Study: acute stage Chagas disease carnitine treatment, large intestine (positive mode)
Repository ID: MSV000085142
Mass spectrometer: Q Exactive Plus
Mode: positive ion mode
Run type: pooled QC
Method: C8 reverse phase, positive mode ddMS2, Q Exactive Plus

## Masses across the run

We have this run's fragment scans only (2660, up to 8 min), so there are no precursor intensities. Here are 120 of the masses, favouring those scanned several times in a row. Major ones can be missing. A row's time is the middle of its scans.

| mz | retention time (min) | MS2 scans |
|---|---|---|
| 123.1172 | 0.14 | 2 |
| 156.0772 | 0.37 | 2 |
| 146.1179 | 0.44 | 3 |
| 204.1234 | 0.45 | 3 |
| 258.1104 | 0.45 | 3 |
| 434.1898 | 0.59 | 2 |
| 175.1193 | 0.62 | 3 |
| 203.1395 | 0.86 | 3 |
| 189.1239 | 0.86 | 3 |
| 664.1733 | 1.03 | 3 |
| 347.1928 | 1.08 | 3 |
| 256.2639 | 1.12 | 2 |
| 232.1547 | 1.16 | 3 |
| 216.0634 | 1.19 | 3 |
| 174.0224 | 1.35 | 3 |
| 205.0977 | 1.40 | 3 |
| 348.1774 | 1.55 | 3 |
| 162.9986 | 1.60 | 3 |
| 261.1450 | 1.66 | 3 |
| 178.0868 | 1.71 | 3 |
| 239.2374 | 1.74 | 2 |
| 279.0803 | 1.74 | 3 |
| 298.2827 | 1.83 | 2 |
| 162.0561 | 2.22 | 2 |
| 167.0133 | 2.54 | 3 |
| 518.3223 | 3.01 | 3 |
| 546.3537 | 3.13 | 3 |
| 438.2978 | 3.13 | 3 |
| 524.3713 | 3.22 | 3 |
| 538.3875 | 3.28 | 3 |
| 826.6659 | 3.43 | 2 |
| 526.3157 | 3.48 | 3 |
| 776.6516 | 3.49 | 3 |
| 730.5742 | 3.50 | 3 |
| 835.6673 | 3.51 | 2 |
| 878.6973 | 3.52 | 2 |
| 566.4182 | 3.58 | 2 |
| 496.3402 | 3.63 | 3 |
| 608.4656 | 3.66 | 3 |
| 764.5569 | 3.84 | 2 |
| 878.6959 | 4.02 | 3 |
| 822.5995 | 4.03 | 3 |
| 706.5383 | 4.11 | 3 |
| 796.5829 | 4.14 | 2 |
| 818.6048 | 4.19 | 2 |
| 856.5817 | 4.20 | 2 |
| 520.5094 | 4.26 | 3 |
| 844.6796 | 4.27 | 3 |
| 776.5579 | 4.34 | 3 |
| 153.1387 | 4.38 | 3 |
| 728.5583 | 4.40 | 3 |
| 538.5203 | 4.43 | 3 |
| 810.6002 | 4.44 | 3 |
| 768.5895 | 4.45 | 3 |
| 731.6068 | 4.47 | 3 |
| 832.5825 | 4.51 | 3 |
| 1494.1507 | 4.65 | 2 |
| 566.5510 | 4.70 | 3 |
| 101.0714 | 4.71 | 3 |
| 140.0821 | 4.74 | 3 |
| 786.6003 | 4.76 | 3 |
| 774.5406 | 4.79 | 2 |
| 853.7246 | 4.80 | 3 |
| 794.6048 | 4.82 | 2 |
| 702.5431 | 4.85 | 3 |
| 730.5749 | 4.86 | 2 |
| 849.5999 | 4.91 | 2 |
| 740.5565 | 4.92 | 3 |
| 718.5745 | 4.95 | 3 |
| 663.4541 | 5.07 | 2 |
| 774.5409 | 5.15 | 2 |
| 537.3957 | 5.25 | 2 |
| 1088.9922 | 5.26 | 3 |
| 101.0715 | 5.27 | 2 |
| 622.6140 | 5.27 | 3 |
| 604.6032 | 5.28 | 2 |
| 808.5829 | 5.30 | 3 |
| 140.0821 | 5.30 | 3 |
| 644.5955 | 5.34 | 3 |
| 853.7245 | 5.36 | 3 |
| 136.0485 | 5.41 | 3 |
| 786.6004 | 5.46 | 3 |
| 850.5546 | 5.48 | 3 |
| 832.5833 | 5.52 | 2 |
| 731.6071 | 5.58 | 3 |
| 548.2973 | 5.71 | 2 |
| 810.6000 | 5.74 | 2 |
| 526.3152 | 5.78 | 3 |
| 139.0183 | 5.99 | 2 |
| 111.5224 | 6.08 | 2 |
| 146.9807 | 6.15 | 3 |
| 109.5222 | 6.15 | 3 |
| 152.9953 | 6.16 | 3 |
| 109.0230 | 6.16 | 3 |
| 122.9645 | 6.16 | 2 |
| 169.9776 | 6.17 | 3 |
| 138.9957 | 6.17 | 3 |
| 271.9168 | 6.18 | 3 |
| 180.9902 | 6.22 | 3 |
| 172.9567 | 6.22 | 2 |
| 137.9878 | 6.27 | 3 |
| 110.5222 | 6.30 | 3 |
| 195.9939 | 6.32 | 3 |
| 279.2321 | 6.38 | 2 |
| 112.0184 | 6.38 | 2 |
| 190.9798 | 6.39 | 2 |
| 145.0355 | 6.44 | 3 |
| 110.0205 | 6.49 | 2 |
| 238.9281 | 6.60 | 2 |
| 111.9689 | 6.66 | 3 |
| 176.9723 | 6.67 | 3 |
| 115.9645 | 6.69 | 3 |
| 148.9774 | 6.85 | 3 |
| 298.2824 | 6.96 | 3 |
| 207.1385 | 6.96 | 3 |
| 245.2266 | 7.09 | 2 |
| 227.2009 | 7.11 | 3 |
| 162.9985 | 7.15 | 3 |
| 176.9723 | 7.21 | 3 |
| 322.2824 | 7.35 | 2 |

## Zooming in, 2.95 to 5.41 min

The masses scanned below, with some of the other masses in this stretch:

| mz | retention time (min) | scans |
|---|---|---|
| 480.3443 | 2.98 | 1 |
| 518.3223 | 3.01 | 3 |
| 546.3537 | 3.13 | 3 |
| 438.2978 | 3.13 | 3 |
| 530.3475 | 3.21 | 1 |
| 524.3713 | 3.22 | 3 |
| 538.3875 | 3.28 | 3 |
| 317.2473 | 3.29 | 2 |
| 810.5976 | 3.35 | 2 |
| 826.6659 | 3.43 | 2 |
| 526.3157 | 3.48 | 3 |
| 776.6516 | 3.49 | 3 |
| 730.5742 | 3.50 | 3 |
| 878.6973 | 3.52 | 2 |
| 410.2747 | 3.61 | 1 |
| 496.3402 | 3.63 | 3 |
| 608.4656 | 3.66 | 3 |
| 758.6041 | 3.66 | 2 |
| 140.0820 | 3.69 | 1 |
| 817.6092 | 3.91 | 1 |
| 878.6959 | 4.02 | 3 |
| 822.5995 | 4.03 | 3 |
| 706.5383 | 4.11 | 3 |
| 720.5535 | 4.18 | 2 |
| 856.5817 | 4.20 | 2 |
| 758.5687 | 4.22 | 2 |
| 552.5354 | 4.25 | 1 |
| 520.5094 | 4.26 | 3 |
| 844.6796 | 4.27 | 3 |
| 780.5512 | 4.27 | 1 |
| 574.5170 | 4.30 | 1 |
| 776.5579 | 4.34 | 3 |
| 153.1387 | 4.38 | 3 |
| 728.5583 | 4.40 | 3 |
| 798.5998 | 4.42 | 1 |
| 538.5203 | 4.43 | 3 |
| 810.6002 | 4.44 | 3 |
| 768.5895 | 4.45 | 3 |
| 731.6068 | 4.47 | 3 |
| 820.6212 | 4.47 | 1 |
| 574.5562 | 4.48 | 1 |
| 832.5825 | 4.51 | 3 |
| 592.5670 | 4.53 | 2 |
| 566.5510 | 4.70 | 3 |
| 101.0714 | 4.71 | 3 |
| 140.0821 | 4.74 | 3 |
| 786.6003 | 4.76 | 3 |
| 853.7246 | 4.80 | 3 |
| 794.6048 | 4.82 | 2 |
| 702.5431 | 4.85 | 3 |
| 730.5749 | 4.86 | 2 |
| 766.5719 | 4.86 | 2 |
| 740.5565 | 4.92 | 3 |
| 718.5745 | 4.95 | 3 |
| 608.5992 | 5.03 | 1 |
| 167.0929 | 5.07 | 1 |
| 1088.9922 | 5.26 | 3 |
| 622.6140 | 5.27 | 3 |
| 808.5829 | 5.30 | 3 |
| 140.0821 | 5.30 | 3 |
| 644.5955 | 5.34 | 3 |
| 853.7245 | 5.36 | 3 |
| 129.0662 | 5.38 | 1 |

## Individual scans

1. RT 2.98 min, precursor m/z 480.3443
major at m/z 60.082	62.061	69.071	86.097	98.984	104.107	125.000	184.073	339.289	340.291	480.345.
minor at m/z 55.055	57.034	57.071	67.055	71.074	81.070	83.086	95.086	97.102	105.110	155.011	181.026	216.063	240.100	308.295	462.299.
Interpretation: Tentative: LPC O-16:1 (C24H50NO6P, [M+H]+). Compound class: ether lysophosphatidylcholine.
Peak formulas, by exact mass: 81.070 C6H9+; 83.086 C6H11+; 86.097 C5H12N+; 95.086 C7H11+; 98.984 H4O4P+; 104.107 C5H14NO+; 125.000 C2H6O4P+; 181.026 C5H10O5P+; 184.073 C5H15NO4P+; 240.100 C8H19NO5P+; 308.295 C20H38NO+; 339.289 C21H39O3+; 480.345 C24H51NO6P+ precursor

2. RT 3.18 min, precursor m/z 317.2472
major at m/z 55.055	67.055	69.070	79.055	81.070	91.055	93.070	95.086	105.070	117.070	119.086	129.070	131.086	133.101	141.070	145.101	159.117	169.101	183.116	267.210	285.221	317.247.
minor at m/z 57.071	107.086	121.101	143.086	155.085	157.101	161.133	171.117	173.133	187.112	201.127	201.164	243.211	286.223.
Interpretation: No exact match. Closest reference: FA 20:4;O ([M+H-H2O]+ 303.2319), shifted by +14.0157 (+CH2). Ion formula C21H33O2+. Suggests one more CH2 (methylated form or homolog). Treat the relationship as a lead only.
Peak formulas, by exact mass: 55.055 C4H7+; 57.071 C4H9+; 67.055 C5H7+; 69.070 C5H9+; 79.055 C6H7+; 81.070 C6H9+; 91.055 C7H7+; 93.070 C7H9+; 95.086 C7H11+; 105.070 C8H9+; 107.086 C8H11+; 117.070 C9H9+; 119.086 C9H11+; 121.101 C9H13+; 129.070 C10H9+; 131.086 C10H11+; 133.101 C10H13+; 141.070 C11H9+; 143.086 C11H11+; 145.101 C11H13+; 155.085 C12H11+; 157.101 C12H13+; 159.117 C12H15+; 161.133 C12H17+; 169.101 C13H13+; 171.117 C13H15+; 173.133 C13H17+; 187.112 C13H15O+; 201.127 C14H17O+; 201.164 C15H21+; 243.211 C18H27+ loss of C3H6O2; 267.210 C20H27+; 285.221 C20H29O+ loss of CH4O; 317.247 C21H33O2+ precursor

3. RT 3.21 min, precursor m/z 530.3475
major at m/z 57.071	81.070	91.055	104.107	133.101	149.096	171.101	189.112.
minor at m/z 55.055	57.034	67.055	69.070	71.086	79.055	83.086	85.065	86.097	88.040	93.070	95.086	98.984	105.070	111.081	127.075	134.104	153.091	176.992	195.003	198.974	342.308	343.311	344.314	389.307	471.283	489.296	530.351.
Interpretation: Ion formula C31H48NO6+; adduct and structure open. Class: Benzene and substituted derivatives.
Peak formulas, by exact mass: 55.055 C4H7+; 57.034 C3H5O+; 57.071 C4H9+; 67.055 C5H7+; 69.070 C5H9+; 71.086 C5H11+; 79.055 C6H7+; 81.070 C6H9+; 83.086 C6H11+; 85.065 C5H9O+; 91.055 C7H7+; 93.070 C7H9+; 95.086 C7H11+; 105.070 C8H9+; 111.081 C7H11O+; 127.075 C7H11O2+; 133.101 C10H13+; 149.096 C10H13O+; 153.091 C9H13O2+; 171.101 C9H15O3+; 189.112 C9H17O4+; 389.307 C25H41O3+; 530.351 C31H48NO6+ precursor

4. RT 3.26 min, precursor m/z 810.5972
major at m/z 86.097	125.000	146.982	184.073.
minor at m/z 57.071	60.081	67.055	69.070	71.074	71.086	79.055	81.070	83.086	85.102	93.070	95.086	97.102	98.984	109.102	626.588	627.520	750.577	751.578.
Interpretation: Ion C46H85NO8P+, likely [M+H]+ of C46H84NO8P; structure open. A better scan would help confirm this.
Peak formulas, by exact mass: 57.071 C4H9+; 60.081 C3H10N+; 67.055 C5H7+; 69.070 C5H9+; 71.086 C5H11+; 79.055 C6H7+; 81.070 C6H9+; 83.086 C6H11+; 86.097 C5H12N+; 95.086 C7H11+; 125.000 C2H6O4P+; 184.073 C5H15NO4P+; 626.588 C42H76NO2+

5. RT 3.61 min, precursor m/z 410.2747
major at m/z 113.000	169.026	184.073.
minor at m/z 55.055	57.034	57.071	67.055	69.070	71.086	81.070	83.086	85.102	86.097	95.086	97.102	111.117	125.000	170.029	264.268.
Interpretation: Small ions: 97.102 C7H13+, 95.086 C7H11+, 86.097 C5H12N+, 83.086 C6H11+, 81.070 C6H9+, 71.086 C5H11+, 69.070 C5H9+, 57.071 C4H9+, 57.034 C3H5O+, 55.055 C4H7+.

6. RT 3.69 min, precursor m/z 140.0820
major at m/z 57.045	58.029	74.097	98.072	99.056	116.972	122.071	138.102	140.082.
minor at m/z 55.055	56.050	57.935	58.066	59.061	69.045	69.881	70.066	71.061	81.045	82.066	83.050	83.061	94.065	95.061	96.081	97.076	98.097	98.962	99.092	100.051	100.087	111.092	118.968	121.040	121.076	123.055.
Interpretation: Ion C6H10N3O+, likely [M+H]+ of C6H9N3O; structure open.
Peak formulas, by exact mass: 55.055 C4H7+ loss of C2H3N3O; 56.050 C3H6N+ loss of C3H4N2O; 57.045 C2H5N2+ loss of C4H5NO; 58.029 C2H4NO+ loss of C4H6N2; 58.066 C3H8N+ loss of C3H2N2O; 59.061 C2H7N2+ loss of C4H3NO; 69.045 C3H5N2+ loss of C3H5NO; 70.066 C4H8N+ loss of C2H2N2O; 71.061 C3H7N2+ loss of C3H3NO; 81.045 C4H5N2+ loss of C2H5NO; 82.066 C5H8N+ loss of CH2N2O; 83.050 C5H7O+ loss of CH3N3; 83.061 C4H7N2+ loss of C2H3NO; 95.061 C5H7N2+ loss of CH3NO; 97.076 C5H9N2+ loss of HNCO; 98.072 C4H8N3+ loss of C2H2O; 99.056 C4H7N2O+ loss of C2H3N; 100.051 C3H6N3O+ loss of C3H4; 122.071 C6H8N3+ loss of H2O; 123.055 C6H7N2O+ loss of NH3; 140.082 C6H10N3O+ precursor

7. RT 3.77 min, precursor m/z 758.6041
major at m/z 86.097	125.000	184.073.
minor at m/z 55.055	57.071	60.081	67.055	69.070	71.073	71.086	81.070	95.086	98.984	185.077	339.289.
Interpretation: Ion formula C43H85NO7P+; adduct and structure open. Class: Glycerophospholipids.
Peak formulas, by exact mass: 57.071 C4H9+; 60.081 C3H10N+; 67.055 C5H7+; 69.070 C5H9+; 81.070 C6H9+; 86.097 C5H12N+; 125.000 C2H6O4P+; 184.073 C5H15NO4P+; 339.289 C21H39O3+

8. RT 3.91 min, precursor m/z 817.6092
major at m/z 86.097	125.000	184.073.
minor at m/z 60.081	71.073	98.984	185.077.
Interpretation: Small ions: 86.097 C5H12N+, 60.081 C3H10N+.

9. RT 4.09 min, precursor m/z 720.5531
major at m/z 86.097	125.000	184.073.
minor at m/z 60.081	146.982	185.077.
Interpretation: Ion formula C39H79NO8P+; adduct and structure open. Class: Glycerophospholipids.
Peak formulas, by exact mass: 60.081 C3H10N+; 86.097 C5H12N+; 125.000 C2H6O4P+; 184.073 C5H15NO4P+

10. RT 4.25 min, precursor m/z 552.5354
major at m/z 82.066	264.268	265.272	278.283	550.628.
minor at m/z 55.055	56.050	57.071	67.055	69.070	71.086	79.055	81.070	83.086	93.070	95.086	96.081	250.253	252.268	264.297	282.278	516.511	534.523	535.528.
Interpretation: [M+H]+ of Cer 18:1;O2/17:0, C35H69NO3 (rule-based lipid annotation).
Peak formulas, by exact mass: 56.050 C3H6N+; 57.071 C4H9+; 67.055 C5H7+; 71.086 C5H11+; 79.055 C6H7+; 81.070 C6H9+; 82.066 C5H8N+; 95.086 C7H11+; 96.081 C6H10N+; 250.253 C17H32N+; 252.268 C17H34N+; 264.268 C18H34N+

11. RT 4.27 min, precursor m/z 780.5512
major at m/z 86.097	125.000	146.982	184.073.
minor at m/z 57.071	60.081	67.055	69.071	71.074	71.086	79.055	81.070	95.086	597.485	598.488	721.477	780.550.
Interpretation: Ion formula C42H80NNaO8P+; adduct and structure open. Class: Glycerophospholipids. This ion alone may not settle the call.
Peak formulas, by exact mass: 57.071 C4H9+; 60.081 C3H10N+; 67.055 C5H7+; 71.086 C5H11+; 81.070 C6H9+; 86.097 C5H12N+; 95.086 C7H11+; 146.982 C2H5NaO4P+; 721.477 C39H71NaO8P+ loss of C3H9N; 780.550 C42H80NNaO8P+ precursor

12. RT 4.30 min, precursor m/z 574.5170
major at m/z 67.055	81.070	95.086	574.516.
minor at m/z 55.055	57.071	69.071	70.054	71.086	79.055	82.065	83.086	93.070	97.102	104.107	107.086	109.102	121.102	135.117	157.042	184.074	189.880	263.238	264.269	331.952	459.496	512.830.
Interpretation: Elutes with scan 10, and together they fit one molecule, C35H69NO3, as [M+H]+ there and [M+Na]+ here. Lipid Cer 35:1;O2 (C35H69NO3, [M+Na]+); chains and positions are not fixed. This ion alone may not settle the call.
Peak formulas, by exact mass: 55.055 C4H7+; 57.071 C4H9+; 67.055 C5H7+; 69.071 C5H9+; 71.086 C5H11+; 79.055 C6H7+; 81.070 C6H9+; 82.065 C5H8N+; 83.086 C6H11+; 93.070 C7H9+; 95.086 C7H11+; 97.102 C7H13+; 104.107 C5H14NO+; 107.086 C8H11+; 109.102 C8H13+; 121.102 C9H13+; 135.117 C10H15+; 263.238 C18H31O+; 264.269 C18H34N+; 459.496 C33H63+; 574.516 C35H69NNaO3+ precursor

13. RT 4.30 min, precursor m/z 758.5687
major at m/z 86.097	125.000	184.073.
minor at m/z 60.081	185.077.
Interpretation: Lipid: PC 34:2 (C42H80NO8P, [M+H]+). Only the total of carbons and double bonds is known.
Peak formulas, by exact mass: 60.081 C3H10N+; 86.097 C5H12N+; 125.000 C2H6O4P+; 184.073 C5H15NO4P+

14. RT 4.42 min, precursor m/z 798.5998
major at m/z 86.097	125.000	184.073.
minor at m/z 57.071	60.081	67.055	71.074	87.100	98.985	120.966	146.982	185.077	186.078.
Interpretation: Best ion formula, uncertain: C45H85NO8P+.
Peak formulas, by exact mass: 60.081 C3H10N+; 86.097 C5H12N+; 98.985 H4O4P+; 125.000 C2H6O4P+; 184.073 C5H15NO4P+

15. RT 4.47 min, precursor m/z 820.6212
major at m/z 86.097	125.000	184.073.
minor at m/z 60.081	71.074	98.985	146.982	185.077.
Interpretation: Ion C48H87NO7P+, likely [M+H]+ of C48H86NO7P; structure open. Class: Glycerophospholipids.
Peak formulas, by exact mass: 60.081 C3H10N+; 86.097 C5H12N+; 125.000 C2H6O4P+; 184.073 C5H15NO4P+

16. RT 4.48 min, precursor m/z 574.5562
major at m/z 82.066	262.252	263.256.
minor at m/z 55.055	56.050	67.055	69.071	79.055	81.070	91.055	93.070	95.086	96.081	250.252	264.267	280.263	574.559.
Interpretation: Ion formula C38H72NO2+; adduct and structure open.
Peak formulas, by exact mass: 55.055 C4H7+; 56.050 C3H6N+; 67.055 C5H7+; 69.071 C5H9+; 79.055 C6H7+; 81.070 C6H9+; 82.066 C5H8N+; 93.070 C7H9+; 95.086 C7H11+; 96.081 C6H10N+; 250.252 C17H32N+; 262.252 C18H32N+; 280.263 C18H34NO+; 574.559 C38H72NO2+ precursor

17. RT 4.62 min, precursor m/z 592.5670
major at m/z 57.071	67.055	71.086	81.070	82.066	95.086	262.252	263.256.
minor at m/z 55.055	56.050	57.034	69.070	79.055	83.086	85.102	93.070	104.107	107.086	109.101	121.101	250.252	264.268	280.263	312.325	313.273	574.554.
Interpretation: Tentatively the lipid Cer 38:2;O2 (C38H73NO3, [M+H]+).
Peak formulas, by exact mass: 55.055 C4H7+; 56.050 C3H6N+; 57.034 C3H5O+; 57.071 C4H9+; 67.055 C5H7+; 69.070 C5H9+; 71.086 C5H11+; 79.055 C6H7+; 81.070 C6H9+; 82.066 C5H8N+; 83.086 C6H11+; 85.102 C6H13+; 93.070 C7H9+; 95.086 C7H11+; 104.107 C5H14NO+; 107.086 C8H11+; 109.101 C8H13+; 121.101 C9H13+; 250.252 C17H32N+; 262.252 C18H32N+; 264.268 C18H34N+; 280.263 C18H34NO+; 313.273 C19H37O3+

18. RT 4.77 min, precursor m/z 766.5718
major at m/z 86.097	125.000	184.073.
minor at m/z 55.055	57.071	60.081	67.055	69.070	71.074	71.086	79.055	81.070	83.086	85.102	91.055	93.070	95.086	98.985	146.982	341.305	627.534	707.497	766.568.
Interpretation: Ion formula C44H81NO7P+; adduct and structure open. Class: Glycerophospholipids.
Peak formulas, by exact mass: 55.055 C4H7+; 57.071 C4H9+; 60.081 C3H10N+; 67.055 C5H7+; 69.070 C5H9+; 81.070 C6H9+; 86.097 C5H12N+; 95.086 C7H11+; 125.000 C2H6O4P+; 184.073 C5H15NO4P+; 627.534 C41H71O4+; 766.568 C44H81NO7P+ precursor

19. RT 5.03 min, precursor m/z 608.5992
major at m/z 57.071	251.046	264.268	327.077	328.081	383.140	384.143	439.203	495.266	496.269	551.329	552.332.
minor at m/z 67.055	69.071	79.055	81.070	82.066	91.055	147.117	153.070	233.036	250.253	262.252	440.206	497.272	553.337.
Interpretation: Best ion formula, uncertain: C39H78NO3+. A better scan would help confirm this. Some main peaks are unassigned, so the spectrum may be mixed.

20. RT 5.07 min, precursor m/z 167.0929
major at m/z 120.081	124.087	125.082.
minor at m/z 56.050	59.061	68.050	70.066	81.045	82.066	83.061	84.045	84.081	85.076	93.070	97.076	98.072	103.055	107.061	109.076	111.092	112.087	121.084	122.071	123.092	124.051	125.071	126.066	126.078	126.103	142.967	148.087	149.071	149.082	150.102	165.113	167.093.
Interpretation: Ion formula C7H11N4O+; adduct and structure open.
Peak formulas, by exact mass: 56.050 C3H6N+; 59.061 C2H7N2+; 70.066 C4H8N+ loss of C3H3N3O; 82.066 C5H8N+ loss of C2H3N3O; 83.061 C4H7N2+ loss of C3H4N2O; 84.045 C4H6NO+ loss of C3H5N3; 84.081 C5H10N+ loss of C2HN3O; 85.076 C4H9N2+ loss of C3H2N2O; 97.076 C5H9N2+ loss of C2H2N2O; 98.072 C4H8N3+ loss of C3H3NO; 107.061 C6H7N2+ loss of CH4N2O; 109.076 C6H9N2+ loss of CH2N2O; 111.092 C6H11N2+ loss of CN2O; 122.071 C6H8N3+ loss of CH3NO; 124.051 C5H6N3O+ loss of C2H5N; 124.087 C6H10N3+ loss of HNCO; 125.071 C6H9N2O+ loss of CH2N2; 125.082 C5H9N4+ loss of C2H2O; 126.066 C5H8N3O+ loss of C2H3N; 167.093 C7H11N4O+ precursor

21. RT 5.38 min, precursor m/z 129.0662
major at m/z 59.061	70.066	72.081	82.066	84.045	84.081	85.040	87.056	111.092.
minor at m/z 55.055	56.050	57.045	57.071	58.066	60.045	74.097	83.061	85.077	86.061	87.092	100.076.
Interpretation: Ion formula C5H9N2O2+; adduct and structure open.
Peak formulas, by exact mass: 55.055 C4H7+ loss of CH2N2O2; 56.050 C3H6N+ loss of C2H3NO2; 57.045 C2H5N2+ loss of C3H4O2; 57.071 C4H9+ loss of CN2O2; 58.066 C3H8N+ loss of C2HNO2; 59.061 C2H7N2+ loss of C3H2O2; 60.045 C2H6NO+ loss of C3H3NO; 70.066 C4H8N+ loss of CHNO2; 83.061 C4H7N2+ loss of CH2O2; 84.045 C4H6NO+ loss of CH3NO; 85.040 C3H5N2O+ loss of C2H4O; 85.077 C4H9N2+ loss of CO2; 86.061 C4H8NO+ loss of HNCO; 87.056 C3H7N2O+ loss of C2H2O
Chance of each structure for C5H10N2O3 [M+H-H2O]+: Glutamine, NC(=O)CCC(N)C(=O)O (0.18); CC(=O)NCC(N)C(=O)O (0.03); something else (0.79)

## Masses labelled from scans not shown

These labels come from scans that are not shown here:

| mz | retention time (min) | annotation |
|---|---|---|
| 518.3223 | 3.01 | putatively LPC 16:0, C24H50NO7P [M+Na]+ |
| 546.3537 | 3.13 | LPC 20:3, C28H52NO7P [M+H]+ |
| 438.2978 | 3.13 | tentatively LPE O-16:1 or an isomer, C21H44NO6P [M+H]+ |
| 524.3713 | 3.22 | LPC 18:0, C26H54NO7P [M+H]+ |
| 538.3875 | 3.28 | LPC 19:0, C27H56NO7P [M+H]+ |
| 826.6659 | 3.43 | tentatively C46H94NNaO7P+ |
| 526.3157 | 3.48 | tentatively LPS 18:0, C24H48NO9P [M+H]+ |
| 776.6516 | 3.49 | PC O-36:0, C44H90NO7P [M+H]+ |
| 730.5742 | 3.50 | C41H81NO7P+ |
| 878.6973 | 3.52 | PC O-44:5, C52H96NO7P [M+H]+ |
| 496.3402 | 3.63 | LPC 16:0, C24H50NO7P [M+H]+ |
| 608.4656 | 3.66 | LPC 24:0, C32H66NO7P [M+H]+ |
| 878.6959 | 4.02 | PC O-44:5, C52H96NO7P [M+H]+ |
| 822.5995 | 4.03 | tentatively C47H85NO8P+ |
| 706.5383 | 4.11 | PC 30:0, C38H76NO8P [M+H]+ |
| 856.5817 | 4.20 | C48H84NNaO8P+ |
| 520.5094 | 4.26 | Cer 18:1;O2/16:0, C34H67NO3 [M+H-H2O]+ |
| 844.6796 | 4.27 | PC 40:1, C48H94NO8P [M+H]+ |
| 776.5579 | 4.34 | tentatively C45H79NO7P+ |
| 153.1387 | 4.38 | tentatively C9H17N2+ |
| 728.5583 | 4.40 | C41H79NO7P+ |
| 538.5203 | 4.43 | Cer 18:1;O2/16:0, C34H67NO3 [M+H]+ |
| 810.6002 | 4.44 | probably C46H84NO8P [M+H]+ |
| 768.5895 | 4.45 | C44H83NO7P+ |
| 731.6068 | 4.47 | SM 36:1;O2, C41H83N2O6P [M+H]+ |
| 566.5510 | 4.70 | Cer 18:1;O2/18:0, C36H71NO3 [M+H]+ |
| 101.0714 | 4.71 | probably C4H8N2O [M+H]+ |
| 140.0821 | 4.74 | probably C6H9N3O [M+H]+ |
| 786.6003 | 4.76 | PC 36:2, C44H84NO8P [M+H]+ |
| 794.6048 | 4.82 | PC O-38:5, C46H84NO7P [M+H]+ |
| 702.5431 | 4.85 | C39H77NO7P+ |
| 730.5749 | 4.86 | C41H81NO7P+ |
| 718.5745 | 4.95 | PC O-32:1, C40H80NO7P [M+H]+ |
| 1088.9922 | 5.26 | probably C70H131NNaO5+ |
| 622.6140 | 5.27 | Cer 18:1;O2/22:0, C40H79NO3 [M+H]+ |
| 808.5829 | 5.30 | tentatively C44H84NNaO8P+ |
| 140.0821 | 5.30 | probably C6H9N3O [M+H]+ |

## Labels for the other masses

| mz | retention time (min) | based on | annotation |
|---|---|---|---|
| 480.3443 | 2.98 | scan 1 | tentatively LPC O-16:1 or an isomer, C24H50NO6P [M+H]+ |
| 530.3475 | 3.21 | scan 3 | C31H48NO6+ |
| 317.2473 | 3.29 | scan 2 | C21H33O2+ |
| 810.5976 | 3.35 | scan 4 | probably C46H84NO8P [M+H]+ |
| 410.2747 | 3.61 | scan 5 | no label |
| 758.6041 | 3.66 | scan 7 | C43H85NO7P+ |
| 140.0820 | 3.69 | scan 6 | probably C6H9N3O [M+H]+ |
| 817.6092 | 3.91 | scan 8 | no label |
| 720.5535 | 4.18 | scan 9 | C39H79NO8P+ |
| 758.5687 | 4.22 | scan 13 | PC 34:2, C42H80NO8P [M+H]+ |
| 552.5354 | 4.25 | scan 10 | Cer 18:1;O2/17:0, C35H69NO3 [M+H]+ |
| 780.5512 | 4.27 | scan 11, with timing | probably [M+Na]+ of the molecule that gives 758.5687 (PC 34:2) |
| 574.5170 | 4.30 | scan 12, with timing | probably [M+Na]+ of the molecule that gives 552.5354 (Cer 18:1;O2/17:0) |
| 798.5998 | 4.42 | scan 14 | tentatively C45H85NO8P+ |
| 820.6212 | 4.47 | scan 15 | probably C48H86NO7P [M+H]+ |
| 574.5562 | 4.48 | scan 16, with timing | probably [M+H-H2O]+ of the molecule that gives 592.5670 (tentatively Cer 38:2;O2) |
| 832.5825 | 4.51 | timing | probably [M+Na]+ of the molecule that gives 810.6002 (C46H84NO8P) |
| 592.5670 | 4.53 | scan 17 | tentatively Cer 38:2;O2, C38H73NO3 [M+H]+ |
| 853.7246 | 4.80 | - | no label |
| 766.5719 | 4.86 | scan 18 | C44H81NO7P+ |
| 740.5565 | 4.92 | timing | probably [M+Na]+ of the molecule that gives 718.5745 (PC O-32:1) |
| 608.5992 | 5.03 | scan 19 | tentatively C39H78NO3+ (the spectrum may be mixed) |
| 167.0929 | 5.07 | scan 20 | C7H11N4O+ |
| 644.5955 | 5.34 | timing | probably [M+Na]+ of the molecule that gives 622.6140 (Cer 18:1;O2/22:0) |
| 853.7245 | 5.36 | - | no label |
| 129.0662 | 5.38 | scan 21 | C5H9N2O2+ |

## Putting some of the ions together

- At 4.22 min, 2 masses probably come from one molecule, PC 34:2 (C42H80NO8P): 758.5687 [M+H]+ and 780.5512 [M+Na]+.
- At 4.25 min, 2 masses probably come from one molecule, Cer 18:1;O2/17:0 (C35H69NO3): 552.5354 [M+H]+ and 574.5170 [M+Na]+.
- At 4.44 min, 2 masses probably come from one molecule, C46H84NO8P: 810.6002 [M+H]+ and 832.5825 [M+Na]+.
- At 4.53 min, 2 masses probably come from one molecule, tentatively Cer 38:2;O2 (C38H73NO3): 592.5670 [M+H]+ and 574.5562 [M+H-H2O]+.
- At 4.95 min, 2 masses probably come from one molecule, PC O-32:1 (C40H80NO7P): 718.5745 [M+H]+ and 740.5565 [M+Na]+.
- At 5.27 min, 2 masses probably come from one molecule, Cer 18:1;O2/22:0 (C40H79NO3): 622.6140 [M+H]+ and 644.5955 [M+Na]+.